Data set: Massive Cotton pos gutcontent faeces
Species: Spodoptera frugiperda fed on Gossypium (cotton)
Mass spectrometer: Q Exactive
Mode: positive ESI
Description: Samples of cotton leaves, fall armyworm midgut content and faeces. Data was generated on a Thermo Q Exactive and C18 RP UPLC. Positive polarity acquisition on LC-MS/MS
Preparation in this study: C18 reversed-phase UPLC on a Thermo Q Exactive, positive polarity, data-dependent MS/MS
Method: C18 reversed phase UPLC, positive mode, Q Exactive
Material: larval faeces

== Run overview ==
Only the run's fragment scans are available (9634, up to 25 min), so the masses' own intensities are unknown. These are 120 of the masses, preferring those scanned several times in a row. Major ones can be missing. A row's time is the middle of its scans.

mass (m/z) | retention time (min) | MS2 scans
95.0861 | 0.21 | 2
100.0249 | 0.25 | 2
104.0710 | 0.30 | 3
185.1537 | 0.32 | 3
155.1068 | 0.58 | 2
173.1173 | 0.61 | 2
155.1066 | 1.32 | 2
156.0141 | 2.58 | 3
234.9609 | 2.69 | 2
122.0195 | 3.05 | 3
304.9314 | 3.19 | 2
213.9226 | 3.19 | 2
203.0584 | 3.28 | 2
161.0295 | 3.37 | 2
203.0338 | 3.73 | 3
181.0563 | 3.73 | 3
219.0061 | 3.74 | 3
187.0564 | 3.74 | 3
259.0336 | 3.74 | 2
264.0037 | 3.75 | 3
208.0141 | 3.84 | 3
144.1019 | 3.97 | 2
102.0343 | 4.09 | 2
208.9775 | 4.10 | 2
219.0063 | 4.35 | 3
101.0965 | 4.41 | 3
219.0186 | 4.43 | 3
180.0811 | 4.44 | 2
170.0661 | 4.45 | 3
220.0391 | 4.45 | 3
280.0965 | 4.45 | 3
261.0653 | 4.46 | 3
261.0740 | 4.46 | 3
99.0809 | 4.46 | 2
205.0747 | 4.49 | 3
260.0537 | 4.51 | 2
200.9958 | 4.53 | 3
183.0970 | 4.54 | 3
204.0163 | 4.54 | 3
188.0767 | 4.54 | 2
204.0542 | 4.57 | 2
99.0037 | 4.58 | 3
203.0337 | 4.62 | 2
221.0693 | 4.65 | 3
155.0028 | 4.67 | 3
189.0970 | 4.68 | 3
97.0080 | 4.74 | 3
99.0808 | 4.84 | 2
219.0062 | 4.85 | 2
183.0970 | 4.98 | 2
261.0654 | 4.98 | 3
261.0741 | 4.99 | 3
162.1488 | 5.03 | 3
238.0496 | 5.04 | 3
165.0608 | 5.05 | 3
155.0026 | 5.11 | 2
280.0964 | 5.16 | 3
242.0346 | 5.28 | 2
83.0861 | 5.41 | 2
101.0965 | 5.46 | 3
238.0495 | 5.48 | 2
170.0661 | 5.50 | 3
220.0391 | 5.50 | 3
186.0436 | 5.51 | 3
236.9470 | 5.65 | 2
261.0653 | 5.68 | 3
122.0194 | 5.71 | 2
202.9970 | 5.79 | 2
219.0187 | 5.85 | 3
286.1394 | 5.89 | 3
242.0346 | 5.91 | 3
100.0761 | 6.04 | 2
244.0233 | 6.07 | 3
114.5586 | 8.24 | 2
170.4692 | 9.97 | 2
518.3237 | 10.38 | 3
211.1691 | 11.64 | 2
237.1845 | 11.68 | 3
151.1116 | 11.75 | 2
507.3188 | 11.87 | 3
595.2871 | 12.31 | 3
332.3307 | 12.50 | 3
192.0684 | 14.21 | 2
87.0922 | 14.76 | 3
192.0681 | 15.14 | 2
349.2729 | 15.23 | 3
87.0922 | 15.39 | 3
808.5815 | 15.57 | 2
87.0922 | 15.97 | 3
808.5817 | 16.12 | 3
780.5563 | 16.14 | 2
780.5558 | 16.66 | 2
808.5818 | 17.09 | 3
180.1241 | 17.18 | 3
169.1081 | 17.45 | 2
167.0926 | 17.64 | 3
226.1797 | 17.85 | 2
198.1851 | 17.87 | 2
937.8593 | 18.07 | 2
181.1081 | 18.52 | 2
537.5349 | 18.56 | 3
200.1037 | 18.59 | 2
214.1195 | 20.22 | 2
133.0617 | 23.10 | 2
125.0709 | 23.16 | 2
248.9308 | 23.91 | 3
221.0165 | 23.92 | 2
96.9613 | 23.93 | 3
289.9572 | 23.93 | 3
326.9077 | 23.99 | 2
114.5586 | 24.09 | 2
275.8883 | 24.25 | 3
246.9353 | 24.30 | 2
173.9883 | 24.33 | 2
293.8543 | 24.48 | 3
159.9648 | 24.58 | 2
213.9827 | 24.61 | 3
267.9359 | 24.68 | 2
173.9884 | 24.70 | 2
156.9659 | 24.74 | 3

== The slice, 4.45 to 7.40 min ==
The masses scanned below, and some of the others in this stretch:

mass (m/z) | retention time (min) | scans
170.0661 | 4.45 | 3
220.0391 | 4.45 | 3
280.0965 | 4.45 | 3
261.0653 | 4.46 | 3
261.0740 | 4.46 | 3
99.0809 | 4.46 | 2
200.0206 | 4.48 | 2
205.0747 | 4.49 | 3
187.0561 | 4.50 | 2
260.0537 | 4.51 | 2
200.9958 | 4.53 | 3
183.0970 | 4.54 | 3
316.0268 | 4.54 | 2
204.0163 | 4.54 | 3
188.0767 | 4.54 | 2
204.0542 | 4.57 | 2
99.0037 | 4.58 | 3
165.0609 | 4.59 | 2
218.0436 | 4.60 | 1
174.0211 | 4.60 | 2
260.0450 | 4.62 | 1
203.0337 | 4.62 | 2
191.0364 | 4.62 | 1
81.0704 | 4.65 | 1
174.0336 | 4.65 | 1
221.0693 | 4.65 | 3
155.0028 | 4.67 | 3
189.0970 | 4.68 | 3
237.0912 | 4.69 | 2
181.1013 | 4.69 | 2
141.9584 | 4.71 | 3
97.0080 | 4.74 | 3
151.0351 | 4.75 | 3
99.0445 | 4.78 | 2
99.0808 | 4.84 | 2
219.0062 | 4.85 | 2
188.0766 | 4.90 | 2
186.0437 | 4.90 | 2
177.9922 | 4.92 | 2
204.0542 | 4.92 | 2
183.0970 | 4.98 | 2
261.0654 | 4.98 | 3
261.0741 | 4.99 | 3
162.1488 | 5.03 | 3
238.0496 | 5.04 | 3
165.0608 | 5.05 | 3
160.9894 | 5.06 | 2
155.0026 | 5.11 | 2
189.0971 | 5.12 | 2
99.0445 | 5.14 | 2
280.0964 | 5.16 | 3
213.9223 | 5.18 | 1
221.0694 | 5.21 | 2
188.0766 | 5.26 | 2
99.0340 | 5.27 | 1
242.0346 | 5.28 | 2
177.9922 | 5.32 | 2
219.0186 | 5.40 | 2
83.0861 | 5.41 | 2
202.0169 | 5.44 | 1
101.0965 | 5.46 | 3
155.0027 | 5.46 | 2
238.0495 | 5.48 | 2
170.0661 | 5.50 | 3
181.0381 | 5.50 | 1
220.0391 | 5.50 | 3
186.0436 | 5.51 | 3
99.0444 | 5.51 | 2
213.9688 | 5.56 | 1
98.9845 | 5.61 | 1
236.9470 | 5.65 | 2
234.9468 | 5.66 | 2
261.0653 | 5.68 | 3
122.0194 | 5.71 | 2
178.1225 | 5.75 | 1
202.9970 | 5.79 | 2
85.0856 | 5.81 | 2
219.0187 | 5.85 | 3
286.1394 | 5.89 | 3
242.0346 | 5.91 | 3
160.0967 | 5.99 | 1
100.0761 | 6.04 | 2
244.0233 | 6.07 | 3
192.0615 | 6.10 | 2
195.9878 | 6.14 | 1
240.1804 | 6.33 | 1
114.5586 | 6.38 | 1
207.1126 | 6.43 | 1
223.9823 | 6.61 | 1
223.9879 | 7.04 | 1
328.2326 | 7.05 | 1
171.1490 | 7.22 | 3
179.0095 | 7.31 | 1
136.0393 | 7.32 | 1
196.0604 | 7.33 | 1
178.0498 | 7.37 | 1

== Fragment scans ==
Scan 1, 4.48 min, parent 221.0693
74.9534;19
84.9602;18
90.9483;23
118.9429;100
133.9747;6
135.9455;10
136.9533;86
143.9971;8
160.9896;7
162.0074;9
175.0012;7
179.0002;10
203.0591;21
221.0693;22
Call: Likely iron adduct ion: FeC5H17N4O2+.

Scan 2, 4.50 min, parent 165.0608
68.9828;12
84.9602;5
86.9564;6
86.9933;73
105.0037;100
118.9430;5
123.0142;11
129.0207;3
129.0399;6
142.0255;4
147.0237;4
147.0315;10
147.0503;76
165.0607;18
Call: Losses from the precursor: H2O to 147.0503, C3H6 to 123.0142. No formula scored well. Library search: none.

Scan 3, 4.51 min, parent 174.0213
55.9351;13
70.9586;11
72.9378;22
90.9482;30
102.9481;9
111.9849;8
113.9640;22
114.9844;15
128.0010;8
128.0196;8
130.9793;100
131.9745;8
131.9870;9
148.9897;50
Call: Likely inorganic or metal-containing ion.

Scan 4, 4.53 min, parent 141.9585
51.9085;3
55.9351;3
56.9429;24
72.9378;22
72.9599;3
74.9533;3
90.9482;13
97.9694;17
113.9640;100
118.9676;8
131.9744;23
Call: Likely inorganic or metal-containing ion.

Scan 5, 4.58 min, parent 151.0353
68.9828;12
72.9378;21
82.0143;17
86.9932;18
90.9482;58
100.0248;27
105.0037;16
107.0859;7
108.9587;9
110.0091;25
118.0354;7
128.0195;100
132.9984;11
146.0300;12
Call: Likely magnesium adduct ion: MgC5H7N2O2+. A better scan would help confirm this.

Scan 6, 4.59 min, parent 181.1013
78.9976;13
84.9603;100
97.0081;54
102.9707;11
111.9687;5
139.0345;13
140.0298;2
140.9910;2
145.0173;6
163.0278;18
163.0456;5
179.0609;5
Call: Likely calcium adduct ion: CaC8H17N2+.

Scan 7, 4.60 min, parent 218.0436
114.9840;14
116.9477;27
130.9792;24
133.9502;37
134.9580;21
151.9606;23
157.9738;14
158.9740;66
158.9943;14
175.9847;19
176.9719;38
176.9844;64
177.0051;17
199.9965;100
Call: Likely inorganic or metal-containing ion.

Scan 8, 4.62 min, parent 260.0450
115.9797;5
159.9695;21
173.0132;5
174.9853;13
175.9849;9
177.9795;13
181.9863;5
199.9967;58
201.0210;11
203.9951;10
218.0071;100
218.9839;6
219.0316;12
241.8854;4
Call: Likely iron adduct ion: FeC8H16N2O4+.

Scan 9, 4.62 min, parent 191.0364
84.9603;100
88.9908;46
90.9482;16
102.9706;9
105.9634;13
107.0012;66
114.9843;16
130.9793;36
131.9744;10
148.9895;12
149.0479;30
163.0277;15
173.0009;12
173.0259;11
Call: Likely calcium adduct ion: CaC7H9N3O+.

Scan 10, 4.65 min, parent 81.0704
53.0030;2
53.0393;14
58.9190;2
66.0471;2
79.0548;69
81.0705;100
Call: Losses from the precursor: C2H4 to 53.0393. Fragments with one fitting formula: 79.0548 C6H7+, 53.0393 C4H5+. No formula scored well. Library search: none.

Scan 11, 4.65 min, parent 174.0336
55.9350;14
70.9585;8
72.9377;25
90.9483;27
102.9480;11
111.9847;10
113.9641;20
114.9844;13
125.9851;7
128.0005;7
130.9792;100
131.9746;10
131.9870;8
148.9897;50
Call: Likely inorganic or metal-containing ion.

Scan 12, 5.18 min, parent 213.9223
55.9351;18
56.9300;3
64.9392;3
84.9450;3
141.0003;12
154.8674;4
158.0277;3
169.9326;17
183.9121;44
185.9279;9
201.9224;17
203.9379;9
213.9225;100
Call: Likely inorganic or metal-containing ion.

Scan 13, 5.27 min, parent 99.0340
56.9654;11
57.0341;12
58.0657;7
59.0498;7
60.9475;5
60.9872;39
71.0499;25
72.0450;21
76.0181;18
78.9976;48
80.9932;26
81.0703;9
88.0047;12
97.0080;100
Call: Fragments with one fitting formula: 57.0341 C3H5O+. No formula scored well. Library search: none.

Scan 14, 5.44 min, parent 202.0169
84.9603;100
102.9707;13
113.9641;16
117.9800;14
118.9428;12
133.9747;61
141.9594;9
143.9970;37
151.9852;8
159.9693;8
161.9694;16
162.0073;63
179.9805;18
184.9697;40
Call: Likely inorganic or metal-containing ion.

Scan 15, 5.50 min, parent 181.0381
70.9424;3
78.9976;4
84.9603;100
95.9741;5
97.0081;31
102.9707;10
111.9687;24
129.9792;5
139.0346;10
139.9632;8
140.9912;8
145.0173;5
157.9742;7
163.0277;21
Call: Likely calcium adduct ion: CaC4H13O5+.

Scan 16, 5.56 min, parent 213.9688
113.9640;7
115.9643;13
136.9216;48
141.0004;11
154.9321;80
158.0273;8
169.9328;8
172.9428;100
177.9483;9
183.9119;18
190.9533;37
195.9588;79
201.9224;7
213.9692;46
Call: Likely inorganic or metal-containing ion.

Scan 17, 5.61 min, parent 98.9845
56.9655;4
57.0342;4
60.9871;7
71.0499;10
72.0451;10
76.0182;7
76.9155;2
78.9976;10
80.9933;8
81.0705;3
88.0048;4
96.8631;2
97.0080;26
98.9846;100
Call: No formula scored well. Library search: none.

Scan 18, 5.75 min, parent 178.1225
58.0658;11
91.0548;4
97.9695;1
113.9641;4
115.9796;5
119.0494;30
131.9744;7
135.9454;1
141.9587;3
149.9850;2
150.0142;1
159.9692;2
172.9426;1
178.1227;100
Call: Composition C11H16NO+; not identified further.
Assigned peaks: 58.0658 C3H8N+ | 91.0548 C7H7+ | 119.0494 C8H7O+ | 178.1227 C11H16NO+ precursor

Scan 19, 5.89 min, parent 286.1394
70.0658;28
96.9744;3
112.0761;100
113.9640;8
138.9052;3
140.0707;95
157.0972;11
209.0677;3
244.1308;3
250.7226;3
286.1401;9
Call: C12H20N3O5+; most likely C12H19N3O5 as [M+H]+. No structure assigned. Likely class: Carboxylic acids and derivatives.
Possible structures for C12H19N3O5 [M+H]+ (probability): CC(=O)N1CCCC1C(=O)NC(CCC(N)=O)C(=O)O (in silico), p=15% | not listed, p=85%
Assigned peaks: 70.0658 C4H8N+ | 112.0761 C6H10NO+ | 140.0707 C7H10NO2+ | 157.0972 C7H13N2O2+ | 286.1401 C12H20N3O5+ precursor

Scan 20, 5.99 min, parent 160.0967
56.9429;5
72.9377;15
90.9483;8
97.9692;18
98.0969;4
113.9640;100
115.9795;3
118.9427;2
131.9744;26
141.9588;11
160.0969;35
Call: Ion formula probably C7H14NO3+. This spectrum alone may not be enough to confirm it. Much of the strong signal is not assigned to this ion.

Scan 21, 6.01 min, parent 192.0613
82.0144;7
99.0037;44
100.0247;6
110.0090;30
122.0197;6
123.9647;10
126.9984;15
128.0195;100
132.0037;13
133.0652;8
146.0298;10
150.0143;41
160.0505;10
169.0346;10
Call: Losses from the precursor: C3H6 to 150.0143. No formula scored well. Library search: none.

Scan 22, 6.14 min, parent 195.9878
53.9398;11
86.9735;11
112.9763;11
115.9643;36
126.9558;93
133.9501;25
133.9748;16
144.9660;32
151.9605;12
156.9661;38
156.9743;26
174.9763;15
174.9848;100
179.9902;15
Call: Likely inorganic or metal-containing ion.

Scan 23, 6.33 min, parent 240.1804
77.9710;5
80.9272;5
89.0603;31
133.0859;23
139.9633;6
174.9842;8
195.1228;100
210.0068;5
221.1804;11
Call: C10H26NO5+; most likely C10H22O5 as [M+NH4]+. No structure assigned. Likely class: Organooxygen compounds.
Possible structures for C10H22O5 [M+NH4]+ (probability): 3,6,9,12-Tetraoxatetradecan-1-ol, CCOCCOCCOCCOCCO, p=54% | not listed, p=46%
Assigned peaks: 89.0603 C4H9O2+ | 195.1228 C8H19O5+

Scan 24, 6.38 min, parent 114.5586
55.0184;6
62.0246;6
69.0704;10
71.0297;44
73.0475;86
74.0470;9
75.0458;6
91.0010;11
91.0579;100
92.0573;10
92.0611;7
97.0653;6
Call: No formula scored well. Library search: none.

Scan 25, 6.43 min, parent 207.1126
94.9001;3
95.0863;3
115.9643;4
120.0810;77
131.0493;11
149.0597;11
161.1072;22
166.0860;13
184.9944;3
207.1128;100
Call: C11H15N2O2+; most likely C11H14N2O2 as [M+H]+. No structure assigned. Likely class: Carboxylic acids and derivatives.
Possible structures for C11H14N2O2 [M+H]+ (probability): CC(=N)NC(Cc1ccccc1)C(=O)O (in silico), p=20% | not listed, p=80%
Assigned peaks: 95.0863 C7H11+ | 120.0810 C8H10N+ | 131.0493 C9H7O+ | 149.0597 C9H9O2+ | 161.1072 C10H13N2+ | 166.0860 C9H12NO2+ | 207.1128 C11H15N2O2+ precursor

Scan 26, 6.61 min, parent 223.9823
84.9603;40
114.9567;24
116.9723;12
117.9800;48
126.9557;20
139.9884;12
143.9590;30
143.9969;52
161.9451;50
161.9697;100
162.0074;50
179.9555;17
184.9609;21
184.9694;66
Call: Likely inorganic or metal-containing ion.

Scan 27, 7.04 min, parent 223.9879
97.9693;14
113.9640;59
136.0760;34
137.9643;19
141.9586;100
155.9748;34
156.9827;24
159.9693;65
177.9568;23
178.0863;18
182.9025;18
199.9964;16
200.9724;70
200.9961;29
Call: Likely inorganic or metal-containing ion.

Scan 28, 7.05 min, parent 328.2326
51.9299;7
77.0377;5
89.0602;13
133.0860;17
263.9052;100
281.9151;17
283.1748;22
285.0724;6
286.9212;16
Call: Ion formula probably C14H34NO7+. A better scan would help confirm this. Much of the strong signal is not assigned to this ion.

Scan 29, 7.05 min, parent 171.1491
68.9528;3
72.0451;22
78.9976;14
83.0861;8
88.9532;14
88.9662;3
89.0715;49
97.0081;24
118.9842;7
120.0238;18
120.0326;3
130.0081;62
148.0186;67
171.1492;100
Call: Composition C9H19N2O+; not identified further. Much of the strong signal is not assigned to this ion.

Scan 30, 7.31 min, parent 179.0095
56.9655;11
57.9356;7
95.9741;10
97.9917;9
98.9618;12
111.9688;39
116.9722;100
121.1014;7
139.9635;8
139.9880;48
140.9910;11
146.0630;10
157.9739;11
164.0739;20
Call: Likely inorganic or metal-containing ion.

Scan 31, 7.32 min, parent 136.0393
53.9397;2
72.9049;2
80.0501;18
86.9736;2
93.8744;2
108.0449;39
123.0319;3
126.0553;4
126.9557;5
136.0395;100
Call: Composition C7H6NO2+; not identified further. Likely class: Benzene and substituted derivatives. May be an in-source fragment.
Assigned peaks: 80.0501 C5H6N+ | 108.0449 C6H6NO+ | 136.0395 C7H6NO2+ precursor

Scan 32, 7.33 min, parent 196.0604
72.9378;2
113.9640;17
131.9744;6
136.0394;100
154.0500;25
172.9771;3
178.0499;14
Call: C9H10NO4+; most likely C9H9NO4 as [M+H]+. No structure assigned. Likely class: Benzene and substituted derivatives.
Possible structures for C9H9NO4 [M+H]+ (probability): 3-Acetamido-4-hydroxybenzoic acid, CC(=O)Nc1cc(C(=O)O)ccc1O, p=33% | 4-acetamido-3-hydroxybenzoic acid, CC(=O)Nc1ccc(C(=O)O)cc1O, p=4% | not listed, p=63%
Assigned peaks: 136.0394 C7H6NO2+ | 154.0500 C7H8NO3+ | 178.0499 C9H8NO3+

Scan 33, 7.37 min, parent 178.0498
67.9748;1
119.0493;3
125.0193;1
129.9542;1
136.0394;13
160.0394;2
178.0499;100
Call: Appears at about the same time as scan 32, and the two masses fit one molecule, C9H9NO4, as [M+H]+ there and [M+H-H2O]+ here. That would make the ion C9H8NO3+.
Possible structures (probability): 2-hydroxy-5H-1,5-benzoxazepin-4-one, O=C1C=C(O)Oc2ccccc2N1 as [M+H]+, p=15% | N-Acetyl Mesalazine, CC(=O)Nc1ccc(O)c(C(=O)O)c1 as [M+H-H2O]+, p=5% | not listed, p=80%
Assigned peaks: 119.0493 C8H7O+ | 136.0394 C7H6NO2+ | 160.0394 C9H6NO2+ | 178.0499 C9H8NO3+ precursor

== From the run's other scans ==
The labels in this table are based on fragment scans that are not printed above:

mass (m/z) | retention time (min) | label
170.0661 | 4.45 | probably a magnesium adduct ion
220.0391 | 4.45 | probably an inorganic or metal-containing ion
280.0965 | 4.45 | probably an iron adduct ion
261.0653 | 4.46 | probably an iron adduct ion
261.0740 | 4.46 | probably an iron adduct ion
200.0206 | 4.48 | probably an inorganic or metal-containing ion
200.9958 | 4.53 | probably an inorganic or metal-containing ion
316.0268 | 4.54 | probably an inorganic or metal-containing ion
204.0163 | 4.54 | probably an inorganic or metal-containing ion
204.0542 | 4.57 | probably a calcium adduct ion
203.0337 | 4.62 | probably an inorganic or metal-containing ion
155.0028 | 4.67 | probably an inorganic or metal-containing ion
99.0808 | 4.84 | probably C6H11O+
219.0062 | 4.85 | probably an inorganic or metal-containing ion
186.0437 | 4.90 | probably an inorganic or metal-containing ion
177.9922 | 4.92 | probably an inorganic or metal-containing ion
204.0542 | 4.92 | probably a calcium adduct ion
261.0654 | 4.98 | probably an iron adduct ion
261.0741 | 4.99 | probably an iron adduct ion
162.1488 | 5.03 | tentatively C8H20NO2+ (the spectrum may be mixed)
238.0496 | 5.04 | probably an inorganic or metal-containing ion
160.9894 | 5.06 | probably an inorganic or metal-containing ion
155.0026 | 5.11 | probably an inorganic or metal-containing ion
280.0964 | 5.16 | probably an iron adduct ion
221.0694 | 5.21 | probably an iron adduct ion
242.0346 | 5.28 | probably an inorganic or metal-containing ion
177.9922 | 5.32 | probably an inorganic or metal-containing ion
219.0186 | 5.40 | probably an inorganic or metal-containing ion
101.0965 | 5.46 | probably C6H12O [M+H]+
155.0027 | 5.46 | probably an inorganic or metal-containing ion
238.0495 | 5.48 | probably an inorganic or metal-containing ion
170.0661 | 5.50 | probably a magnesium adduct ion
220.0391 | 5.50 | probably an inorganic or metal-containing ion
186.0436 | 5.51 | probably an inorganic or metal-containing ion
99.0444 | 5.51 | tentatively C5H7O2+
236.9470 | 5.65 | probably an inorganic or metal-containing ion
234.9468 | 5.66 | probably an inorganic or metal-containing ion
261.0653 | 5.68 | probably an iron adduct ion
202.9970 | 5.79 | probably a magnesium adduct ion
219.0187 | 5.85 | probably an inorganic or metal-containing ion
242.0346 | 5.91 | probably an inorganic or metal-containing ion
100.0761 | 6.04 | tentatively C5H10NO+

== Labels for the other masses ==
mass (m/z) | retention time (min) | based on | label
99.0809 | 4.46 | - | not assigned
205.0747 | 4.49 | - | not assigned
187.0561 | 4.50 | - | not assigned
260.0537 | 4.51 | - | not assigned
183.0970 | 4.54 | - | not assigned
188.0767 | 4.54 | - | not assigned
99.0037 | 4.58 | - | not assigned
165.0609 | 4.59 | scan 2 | not assigned
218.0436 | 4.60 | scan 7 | probably an inorganic or metal-containing ion
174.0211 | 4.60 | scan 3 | probably an inorganic or metal-containing ion
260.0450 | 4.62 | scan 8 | probably an iron adduct ion
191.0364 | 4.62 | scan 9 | probably a calcium adduct ion
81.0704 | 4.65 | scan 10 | not assigned
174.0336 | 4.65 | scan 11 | probably an inorganic or metal-containing ion
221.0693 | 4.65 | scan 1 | probably an iron adduct ion
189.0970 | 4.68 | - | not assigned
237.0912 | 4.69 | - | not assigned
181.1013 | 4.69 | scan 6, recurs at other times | probably a calcium adduct ion (perhaps background, or a peak's tail)
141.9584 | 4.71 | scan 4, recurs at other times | probably an inorganic or metal-containing ion (perhaps background, or a peak's tail)
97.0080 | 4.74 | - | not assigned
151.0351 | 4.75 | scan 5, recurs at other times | probably a magnesium adduct ion (perhaps background, or a peak's tail)
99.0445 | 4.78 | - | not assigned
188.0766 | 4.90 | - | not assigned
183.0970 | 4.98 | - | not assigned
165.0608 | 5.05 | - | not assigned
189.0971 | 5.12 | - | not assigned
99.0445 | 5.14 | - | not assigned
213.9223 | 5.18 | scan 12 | probably an inorganic or metal-containing ion
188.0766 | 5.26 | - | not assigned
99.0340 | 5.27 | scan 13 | not assigned
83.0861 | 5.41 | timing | probably [M+H-H2O]+ of the molecule that gives 101.0965 (C6H12O)
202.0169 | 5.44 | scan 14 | probably an inorganic or metal-containing ion
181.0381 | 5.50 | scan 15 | probably a calcium adduct ion
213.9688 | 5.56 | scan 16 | probably an inorganic or metal-containing ion
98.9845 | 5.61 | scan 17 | not assigned
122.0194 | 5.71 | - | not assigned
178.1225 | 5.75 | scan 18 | C11H16NO+
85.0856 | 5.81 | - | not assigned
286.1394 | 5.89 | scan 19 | probably C12H19N3O5 [M+H]+
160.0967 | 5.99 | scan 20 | tentatively C7H14NO3+ (the spectrum may be mixed)
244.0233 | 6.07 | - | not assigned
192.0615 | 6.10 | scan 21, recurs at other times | not assigned (perhaps background, or a peak's tail)
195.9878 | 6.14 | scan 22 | probably an inorganic or metal-containing ion
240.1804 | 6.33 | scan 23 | probably C10H22O5 [M+NH4]+
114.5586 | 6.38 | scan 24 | not assigned
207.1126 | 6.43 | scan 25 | probably C11H14N2O2 [M+H]+
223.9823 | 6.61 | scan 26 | probably an inorganic or metal-containing ion
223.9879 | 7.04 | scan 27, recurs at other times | probably an inorganic or metal-containing ion (perhaps background, or a peak's tail)
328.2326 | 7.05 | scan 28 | tentatively C14H34NO7+ (the spectrum may be mixed)
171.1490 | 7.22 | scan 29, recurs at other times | probably C9H19N2O+ (the spectrum may be mixed) (perhaps background, or a peak's tail)
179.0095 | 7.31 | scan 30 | probably an inorganic or metal-containing ion
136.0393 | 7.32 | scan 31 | C7H6NO2+
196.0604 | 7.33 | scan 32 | probably C9H9NO4 [M+H]+
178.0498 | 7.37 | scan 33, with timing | probably [M+H-H2O]+ of the molecule that gives 196.0604 (C9H9NO4)

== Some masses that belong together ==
- At 5.46 min, 2 masses probably come from one molecule, C6H12O: 101.0965 [M+H]+ and 83.0861 [M+H-H2O]+.
- At 7.33 min, 2 masses probably come from one molecule, C9H9NO4: 196.0604 [M+H]+ and 178.0498 [M+H-H2O]+.